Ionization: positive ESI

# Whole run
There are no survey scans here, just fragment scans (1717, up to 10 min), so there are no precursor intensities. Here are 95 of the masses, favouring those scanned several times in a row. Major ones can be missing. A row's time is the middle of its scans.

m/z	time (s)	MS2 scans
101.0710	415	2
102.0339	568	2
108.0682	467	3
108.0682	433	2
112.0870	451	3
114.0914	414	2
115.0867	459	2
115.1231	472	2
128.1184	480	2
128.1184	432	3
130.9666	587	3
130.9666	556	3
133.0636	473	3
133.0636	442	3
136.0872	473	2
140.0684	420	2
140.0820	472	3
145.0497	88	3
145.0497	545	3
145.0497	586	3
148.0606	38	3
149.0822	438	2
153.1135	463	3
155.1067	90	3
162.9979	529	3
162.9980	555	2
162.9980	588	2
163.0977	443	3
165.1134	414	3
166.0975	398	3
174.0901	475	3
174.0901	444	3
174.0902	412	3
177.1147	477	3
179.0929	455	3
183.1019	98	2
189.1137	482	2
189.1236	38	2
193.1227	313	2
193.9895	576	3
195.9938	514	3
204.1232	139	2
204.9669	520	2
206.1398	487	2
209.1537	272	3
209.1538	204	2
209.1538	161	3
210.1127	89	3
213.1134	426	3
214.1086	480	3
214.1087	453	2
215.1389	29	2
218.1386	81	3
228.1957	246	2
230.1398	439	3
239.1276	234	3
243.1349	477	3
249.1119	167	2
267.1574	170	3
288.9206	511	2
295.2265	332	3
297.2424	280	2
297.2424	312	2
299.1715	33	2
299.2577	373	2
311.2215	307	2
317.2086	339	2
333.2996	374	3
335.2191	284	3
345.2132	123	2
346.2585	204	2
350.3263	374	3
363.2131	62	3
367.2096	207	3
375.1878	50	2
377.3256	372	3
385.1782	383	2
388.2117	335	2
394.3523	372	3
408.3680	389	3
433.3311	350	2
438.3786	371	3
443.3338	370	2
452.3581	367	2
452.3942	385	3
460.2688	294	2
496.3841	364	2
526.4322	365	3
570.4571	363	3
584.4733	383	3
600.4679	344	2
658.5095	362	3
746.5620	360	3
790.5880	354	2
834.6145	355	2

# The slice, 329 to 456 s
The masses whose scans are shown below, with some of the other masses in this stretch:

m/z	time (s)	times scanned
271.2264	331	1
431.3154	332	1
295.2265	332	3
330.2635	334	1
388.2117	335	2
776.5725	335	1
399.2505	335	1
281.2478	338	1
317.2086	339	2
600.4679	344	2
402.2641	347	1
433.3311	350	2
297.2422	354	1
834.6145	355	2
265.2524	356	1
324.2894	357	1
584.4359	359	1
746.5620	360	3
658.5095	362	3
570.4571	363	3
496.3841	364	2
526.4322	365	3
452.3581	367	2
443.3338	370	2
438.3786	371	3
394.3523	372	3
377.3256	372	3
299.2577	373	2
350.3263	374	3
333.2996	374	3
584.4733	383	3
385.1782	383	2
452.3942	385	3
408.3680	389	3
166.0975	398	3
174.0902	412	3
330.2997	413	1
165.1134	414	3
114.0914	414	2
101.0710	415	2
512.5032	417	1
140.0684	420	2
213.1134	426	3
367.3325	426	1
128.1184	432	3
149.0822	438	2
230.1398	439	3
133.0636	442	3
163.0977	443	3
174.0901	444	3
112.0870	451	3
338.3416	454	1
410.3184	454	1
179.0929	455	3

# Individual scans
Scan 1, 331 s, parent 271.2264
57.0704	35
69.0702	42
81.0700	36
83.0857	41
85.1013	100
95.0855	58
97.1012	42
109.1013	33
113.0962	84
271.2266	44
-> Level 3: related to the [M+H-H2O]+ ion of 9,10-Dihydroxystearic acid, CCCCCCCCC(O)C(O)CCCCCCCC(=O)O, with -C2H4 (-28.0313 Da). That gives C16H31O3+. The scaffold is a hypothesis.
Fragment ions:
271.2266 = C16H31O3+ (precursor)
113.0962 = C7H13O+
109.1013 = C8H13+
97.1012 = C7H13+
95.0855 = C7H11+
85.1013 = C6H13+
83.0857 = C6H11+
81.0700 = C6H9+
69.0702 = C5H9+
57.0704 = C4H9+

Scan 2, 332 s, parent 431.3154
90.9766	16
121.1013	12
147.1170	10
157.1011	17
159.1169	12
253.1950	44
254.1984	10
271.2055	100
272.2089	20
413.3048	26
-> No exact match. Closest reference: diosgenin, CC1CCC2(OC1)OC1CC3C4CC=C5CC(O)CCC5(C)C4CCC3(C)C1C2C ([M+H]+ 415.3207), shifted by +15.9949 (+O). So [M+H]+ of C27H42O4. The link is tentative.
Fragment ions:
271.2055 = C19H27O+
253.1950 = C19H25+
159.1169 = C12H15+
157.1011 = C12H13+
147.1170 = C11H15+
121.1013 = C9H13+

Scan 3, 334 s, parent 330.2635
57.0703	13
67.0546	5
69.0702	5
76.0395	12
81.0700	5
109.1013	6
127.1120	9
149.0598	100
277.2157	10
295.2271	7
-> Composition C18H36NO4+; not identified further. Confidence 0.99.
Fragment ions:
295.2271 = C18H31O3+
277.2157 = C18H29O2+
149.0598 = C9H9O2+
127.1120 = C8H15O+
109.1013 = C8H13+
81.0700 = C6H9+
76.0395 = C2H6NO2+
69.0702 = C5H9+
67.0546 = C5H7+
57.0703 = C4H9+

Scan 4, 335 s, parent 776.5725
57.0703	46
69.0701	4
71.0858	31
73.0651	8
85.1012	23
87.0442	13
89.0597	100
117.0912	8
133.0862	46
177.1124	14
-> Ion C38H82NO14+, likely [M+NH4]+ of C38H78O14; structure open. Confidence 0.93.
Fragment ions:
177.1124 = C8H17O4+
133.0862 = C6H13O3+
117.0912 = C6H13O2+
89.0597 = C4H9O2+
87.0442 = C4H7O2+
85.1012 = C6H13+
73.0651 = C4H9O+
71.0858 = C5H11+
69.0701 = C5H9+
57.0703 = C4H9+
Structure candidates for C38H78O14 [M+NH4]+, most likely first:
CCCCCCCCCCCCOCCOCCOCCOCCOCCOCCOCCOCCOCCOCCOCCOCCOCCO: 0.47
none of these: 0.53

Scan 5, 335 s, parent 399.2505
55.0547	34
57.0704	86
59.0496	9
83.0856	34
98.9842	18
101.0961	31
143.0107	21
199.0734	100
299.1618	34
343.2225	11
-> Tri(butoxyethyl)phosphate, CCCCOCCOP(=O)(OCCOCCCC)OCCOCCCC; C18H39O7P, [M+H]+. No standard was run. Confidence 0.96.
Fragment ions:
299.1618 = C12H28O6P+ (piece *OP(=O)(OCCOCCCC)OCCOCCCC)
199.0734 = C6H16O5P+
143.0107 = C2H8O5P+
101.0961 = C6H13O+ (piece *CCOCCCC)
98.9842 = H4O4P+
83.0856 = C6H11+
59.0496 = C3H7O+
57.0704 = C4H9+ (piece *CCCC)
55.0547 = C4H7+
Structure candidates for C18H39O7P [M+H]+, most likely first:
Tri(butoxyethyl)phosphate, CCCCOCCOP(=O)(OCCOCCCC)OCCOCCCC: 0.96
none of these: 0.04

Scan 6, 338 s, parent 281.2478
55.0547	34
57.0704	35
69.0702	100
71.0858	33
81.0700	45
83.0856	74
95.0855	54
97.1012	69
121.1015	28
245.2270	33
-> Composition C18H33O2+; not identified further. Confidence 1.00.
Fragment ions:
245.2270 = C18H29+
121.1015 = C9H13+
97.1012 = C7H13+
95.0855 = C7H11+
83.0856 = C6H11+
81.0700 = C6H9+
71.0858 = C5H11+
69.0702 = C5H9+
57.0704 = C4H9+
55.0547 = C4H7+

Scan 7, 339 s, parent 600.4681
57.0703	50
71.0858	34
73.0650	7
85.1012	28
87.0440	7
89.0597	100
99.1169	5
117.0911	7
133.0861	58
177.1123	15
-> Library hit: Polidocanol; C30H62O10; [M+NH4]+; CCCCCCCCCCCCOCCOCCOCCOCCOCCOCCOCCOCCOCCO. Chain, branch and double-bond positions are not determined.
Fragment ions:
177.1123 = C8H17O4+
133.0861 = C6H13O3+
117.0911 = C6H13O2+
99.1169 = C7H15+
89.0597 = C4H9O2+
87.0440 = C4H7O2+
85.1012 = C6H13+
73.0650 = C4H9O+
71.0858 = C5H11+
57.0703 = C4H9+

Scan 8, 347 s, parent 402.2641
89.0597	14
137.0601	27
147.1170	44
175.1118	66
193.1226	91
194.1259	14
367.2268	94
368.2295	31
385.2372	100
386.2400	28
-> Composition C24H36NO4+; not identified further. Confidence 1.00.
Fragment ions:
385.2372 = C24H33O4+
367.2268 = C24H31O3+
193.1226 = C12H17O2+
175.1118 = C12H15O+
147.1170 = C11H15+
137.0601 = C8H9O2+

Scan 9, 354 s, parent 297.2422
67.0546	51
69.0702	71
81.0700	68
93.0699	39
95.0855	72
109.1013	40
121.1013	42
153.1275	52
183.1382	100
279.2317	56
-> Composition C18H33O3+; not identified further. Confidence 1.00.
Fragment ions:
279.2317 = C18H31O2+
183.1382 = C11H19O2+
153.1275 = C10H17O+
121.1013 = C9H13+
109.1013 = C8H13+
95.0855 = C7H11+
93.0699 = C7H9+
81.0700 = C6H9+
69.0702 = C5H9+
67.0546 = C5H7+

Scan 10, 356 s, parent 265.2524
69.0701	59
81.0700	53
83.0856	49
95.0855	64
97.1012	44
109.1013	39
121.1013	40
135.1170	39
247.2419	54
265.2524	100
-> Composition C18H33O+; not identified further. Confidence 1.00. Likely class: Fatty Acyls.
Fragment ions:
265.2524 = C18H33O+ (precursor)
247.2419 = C18H31+
135.1170 = C10H15+
121.1013 = C9H13+
109.1013 = C8H13+
97.1012 = C7H13+
95.0855 = C7H11+
83.0856 = C6H11+
81.0700 = C6H9+
69.0701 = C5H9+

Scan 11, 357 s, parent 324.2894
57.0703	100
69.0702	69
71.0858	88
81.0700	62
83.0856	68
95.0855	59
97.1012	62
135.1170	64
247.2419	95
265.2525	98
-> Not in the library, but it fragments like FA 18:1 amide offset by +42.0106 = +C2H2O. That gives C20H37NO2 ([M+H]+). Probably an acetyl group added; the site is not known. The formula is firmer than the structure.
Fragment ions:
265.2525 = C18H33O+
247.2419 = C18H31+
135.1170 = C10H15+
97.1012 = C7H13+
95.0855 = C7H11+
83.0856 = C6H11+
81.0700 = C6H9+
71.0858 = C5H11+
69.0702 = C5H9+
57.0703 = C4H9+

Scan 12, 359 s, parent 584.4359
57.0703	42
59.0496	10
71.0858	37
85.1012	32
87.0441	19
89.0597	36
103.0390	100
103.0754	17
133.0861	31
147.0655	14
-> Ion C29H62NO10+, likely [M+NH4]+ of C29H58O10; structure open. Confidence 0.99. Likely class: Carboxylic acids and derivatives.
Fragment ions:
147.0655 = C6H11O4+
133.0861 = C6H13O3+
103.0754 = C5H11O2+
103.0390 = C4H7O3+
89.0597 = C4H9O2+
87.0441 = C4H7O2+
85.1012 = C6H13+
71.0858 = C5H11+
59.0496 = C3H7O+
57.0703 = C4H9+
Structure candidates for C29H58O10 [M+NH4]+, most likely first:
CCCCCCCCCCCCCOCCOCCOCCOCCOCCOCCOCCOCC(=O)O: 0.50
none of these: 0.50

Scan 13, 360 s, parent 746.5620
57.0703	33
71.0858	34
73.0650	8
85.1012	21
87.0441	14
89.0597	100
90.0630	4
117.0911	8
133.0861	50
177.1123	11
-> Ion C37H80NO13+, likely [M+NH4]+ of C37H76O13; structure open. Confidence 0.98. Likely class: Organooxygen compounds.
Fragment ions:
177.1123 = C8H17O4+
133.0861 = C6H13O3+
117.0911 = C6H13O2+
89.0597 = C4H9O2+
87.0441 = C4H7O2+
85.1012 = C6H13+
73.0650 = C4H9O+
71.0858 = C5H11+
57.0703 = C4H9+

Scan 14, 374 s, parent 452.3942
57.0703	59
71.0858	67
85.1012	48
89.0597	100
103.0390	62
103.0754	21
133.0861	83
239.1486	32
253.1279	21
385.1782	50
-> Ion C24H54NO6+, likely [M+NH4]+ of C24H50O6; structure open. Confidence 0.92.
Fragment ions:
239.1486 = C10H23O6+
103.0754 = C5H11O2+
103.0390 = C4H7O3+
85.1012 = C6H13+
71.0858 = C5H11+
57.0703 = C4H9+
Structure candidates for C24H50O6 [M+NH4]+, most likely first:
CCCCCCCCCCCCCCOCCOCCOCCOCCOCCO: 0.49
none of these: 0.51

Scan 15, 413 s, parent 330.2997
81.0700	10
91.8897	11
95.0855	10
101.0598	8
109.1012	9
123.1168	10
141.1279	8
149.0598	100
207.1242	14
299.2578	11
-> Composition C19H40NO3+; not identified further. This scan alone may not settle the call.

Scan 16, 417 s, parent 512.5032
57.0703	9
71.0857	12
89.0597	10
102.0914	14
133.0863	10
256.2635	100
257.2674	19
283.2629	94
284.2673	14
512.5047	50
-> Composition C32H66NO3+; not identified further. Confidence 0.99.
Fragment ions:
512.5047 = C32H66NO3+ (precursor)
283.2629 = C18H35O2+
256.2635 = C16H34NO+
102.0914 = C5H12NO+
71.0857 = C5H11+
57.0703 = C4H9+
Structure candidates for C32H65NO3 [M+H]+, most likely first:
2-[dodecyl(2-hydroxyethyl)amino]ethyl hexadecanoate, CCCCCCCCCCCCCCCC(=O)OCCN(CCO)CCCCCCCCCCCC: 0.11
none of these: 0.89

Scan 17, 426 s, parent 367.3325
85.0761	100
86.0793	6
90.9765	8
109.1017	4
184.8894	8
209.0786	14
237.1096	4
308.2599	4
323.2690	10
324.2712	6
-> Candidate ion formulas, none certain: C22H43N2O2+ 0.20. Small ions: 85.0761 C4H9N2+.

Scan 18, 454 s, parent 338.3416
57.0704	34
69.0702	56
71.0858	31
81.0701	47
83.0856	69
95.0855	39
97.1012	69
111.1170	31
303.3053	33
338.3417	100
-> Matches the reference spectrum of FA 22:1 amide: C22H43NO, ion [M+H]+. The chain is known only by its carbons and double bonds.
Fragment ions:
338.3417 = C22H44NO+ (precursor)
303.3053 = C22H39+
111.1170 = C8H15+
97.1012 = C7H13+
95.0855 = C7H11+
83.0856 = C6H11+
81.0701 = C6H9+
71.0858 = C5H11+
69.0702 = C5H9+
57.0704 = C4H9+

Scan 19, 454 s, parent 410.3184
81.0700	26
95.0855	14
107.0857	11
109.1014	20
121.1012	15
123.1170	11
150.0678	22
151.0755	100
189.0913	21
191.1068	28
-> Precursor ion composition C28H42O2+; no structure assigned.
Fragment ions:
191.1068 = C12H15O2+
189.0913 = C12H13O2+
151.0755 = C9H11O2+
150.0678 = C9H10O2+•
123.1170 = C9H15+
121.1012 = C9H13+
109.1014 = C8H13+
107.0857 = C8H11+
95.0855 = C7H11+
81.0700 = C6H9+

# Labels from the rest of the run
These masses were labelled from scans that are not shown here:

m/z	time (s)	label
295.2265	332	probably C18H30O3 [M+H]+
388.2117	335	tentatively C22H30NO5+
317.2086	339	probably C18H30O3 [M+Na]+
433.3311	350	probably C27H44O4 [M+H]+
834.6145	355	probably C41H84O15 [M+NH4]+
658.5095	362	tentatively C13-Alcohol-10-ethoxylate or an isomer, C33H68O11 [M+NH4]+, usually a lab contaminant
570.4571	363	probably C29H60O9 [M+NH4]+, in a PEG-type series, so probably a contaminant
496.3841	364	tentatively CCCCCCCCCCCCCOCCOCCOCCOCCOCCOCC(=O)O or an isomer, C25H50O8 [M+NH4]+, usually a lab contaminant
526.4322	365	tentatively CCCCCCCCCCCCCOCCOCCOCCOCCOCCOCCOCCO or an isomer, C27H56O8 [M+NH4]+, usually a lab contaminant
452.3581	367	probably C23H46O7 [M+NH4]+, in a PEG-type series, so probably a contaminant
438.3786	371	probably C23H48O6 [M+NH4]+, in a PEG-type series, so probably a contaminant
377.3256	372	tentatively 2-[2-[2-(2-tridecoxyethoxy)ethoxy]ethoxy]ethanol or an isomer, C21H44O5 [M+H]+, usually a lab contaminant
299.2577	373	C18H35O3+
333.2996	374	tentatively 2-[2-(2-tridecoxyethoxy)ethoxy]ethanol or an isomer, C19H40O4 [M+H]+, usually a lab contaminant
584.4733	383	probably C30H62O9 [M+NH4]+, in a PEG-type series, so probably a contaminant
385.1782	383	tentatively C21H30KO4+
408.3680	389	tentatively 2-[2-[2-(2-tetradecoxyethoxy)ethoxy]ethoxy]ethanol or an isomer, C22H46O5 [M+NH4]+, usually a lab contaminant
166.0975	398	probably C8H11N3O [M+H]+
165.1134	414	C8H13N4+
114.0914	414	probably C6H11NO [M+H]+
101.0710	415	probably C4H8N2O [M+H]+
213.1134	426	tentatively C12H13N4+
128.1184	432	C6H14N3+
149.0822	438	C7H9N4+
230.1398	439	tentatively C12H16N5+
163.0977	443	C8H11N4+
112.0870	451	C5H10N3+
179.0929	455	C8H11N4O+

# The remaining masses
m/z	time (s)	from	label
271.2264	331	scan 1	C16H31O3+
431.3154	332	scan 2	probably C27H42O4 [M+H]+
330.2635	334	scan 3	C18H36NO4+
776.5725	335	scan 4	probably C38H78O14 [M+NH4]+, in a PEG-type series, so probably a contaminant
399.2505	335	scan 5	Tri(butoxyethyl)phosphate, C18H39O7P [M+H]+, usually a lab contaminant
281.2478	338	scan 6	C18H33O2+
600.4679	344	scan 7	putatively Polidocanol or an isomer, C30H62O10 [M+NH4]+, usually a lab contaminant
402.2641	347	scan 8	C24H36NO4+
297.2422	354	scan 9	C18H33O3+
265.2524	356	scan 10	C18H33O+
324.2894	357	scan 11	probably C20H37NO2 [M+H]+
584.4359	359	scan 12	probably C29H58O10 [M+NH4]+, in a PEG-type series, so probably a contaminant
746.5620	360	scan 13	probably C37H76O13 [M+NH4]+
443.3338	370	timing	probably [M+Na]+ of the molecule that gives 438.3786 (C23H48O6), in a PEG-type series, so probably a contaminant
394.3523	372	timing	probably [M+NH4]+ of the molecule that gives 377.3256 (C21H44O5), usually a lab contaminant
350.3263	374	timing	probably [M+NH4]+ of the molecule that gives 333.2996 (tentatively 2-[2-(2-tridecoxyethoxy)ethoxy]ethanol or an isomer), usually a lab contaminant
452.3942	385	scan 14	probably C24H50O6 [M+NH4]+, in a PEG-type series, so probably a contaminant
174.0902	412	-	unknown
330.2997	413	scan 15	probably C19H40NO3+
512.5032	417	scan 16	C32H66NO3+
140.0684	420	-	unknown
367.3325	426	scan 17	unknown
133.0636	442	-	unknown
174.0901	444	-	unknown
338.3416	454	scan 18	putatively FA 22:1 amide, C22H43NO [M+H]+, usually a lab contaminant
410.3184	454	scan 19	C28H42O2+

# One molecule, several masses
- At 371 s, 2 masses probably come from one molecule, C23H48O6, in a PEG-type series, so probably a contaminant: 438.3786 [M+NH4]+ and 443.3338 [M+Na]+.
- At 372 s, 2 masses probably come from one molecule, tentatively 2-[2-[2-(2-tridecoxyethoxy)ethoxy]ethoxy]ethanol or an isomer (C21H44O5), usually a lab contaminant: 377.3256 [M+H]+ and 394.3523 [M+NH4]+.
- At 374 s, 2 masses probably come from one molecule, tentatively 2-[2-(2-tridecoxyethoxy)ethoxy]ethanol or an isomer (C19H40O4), usually a lab contaminant: 333.2996 [M+H]+ and 350.3263 [M+NH4]+.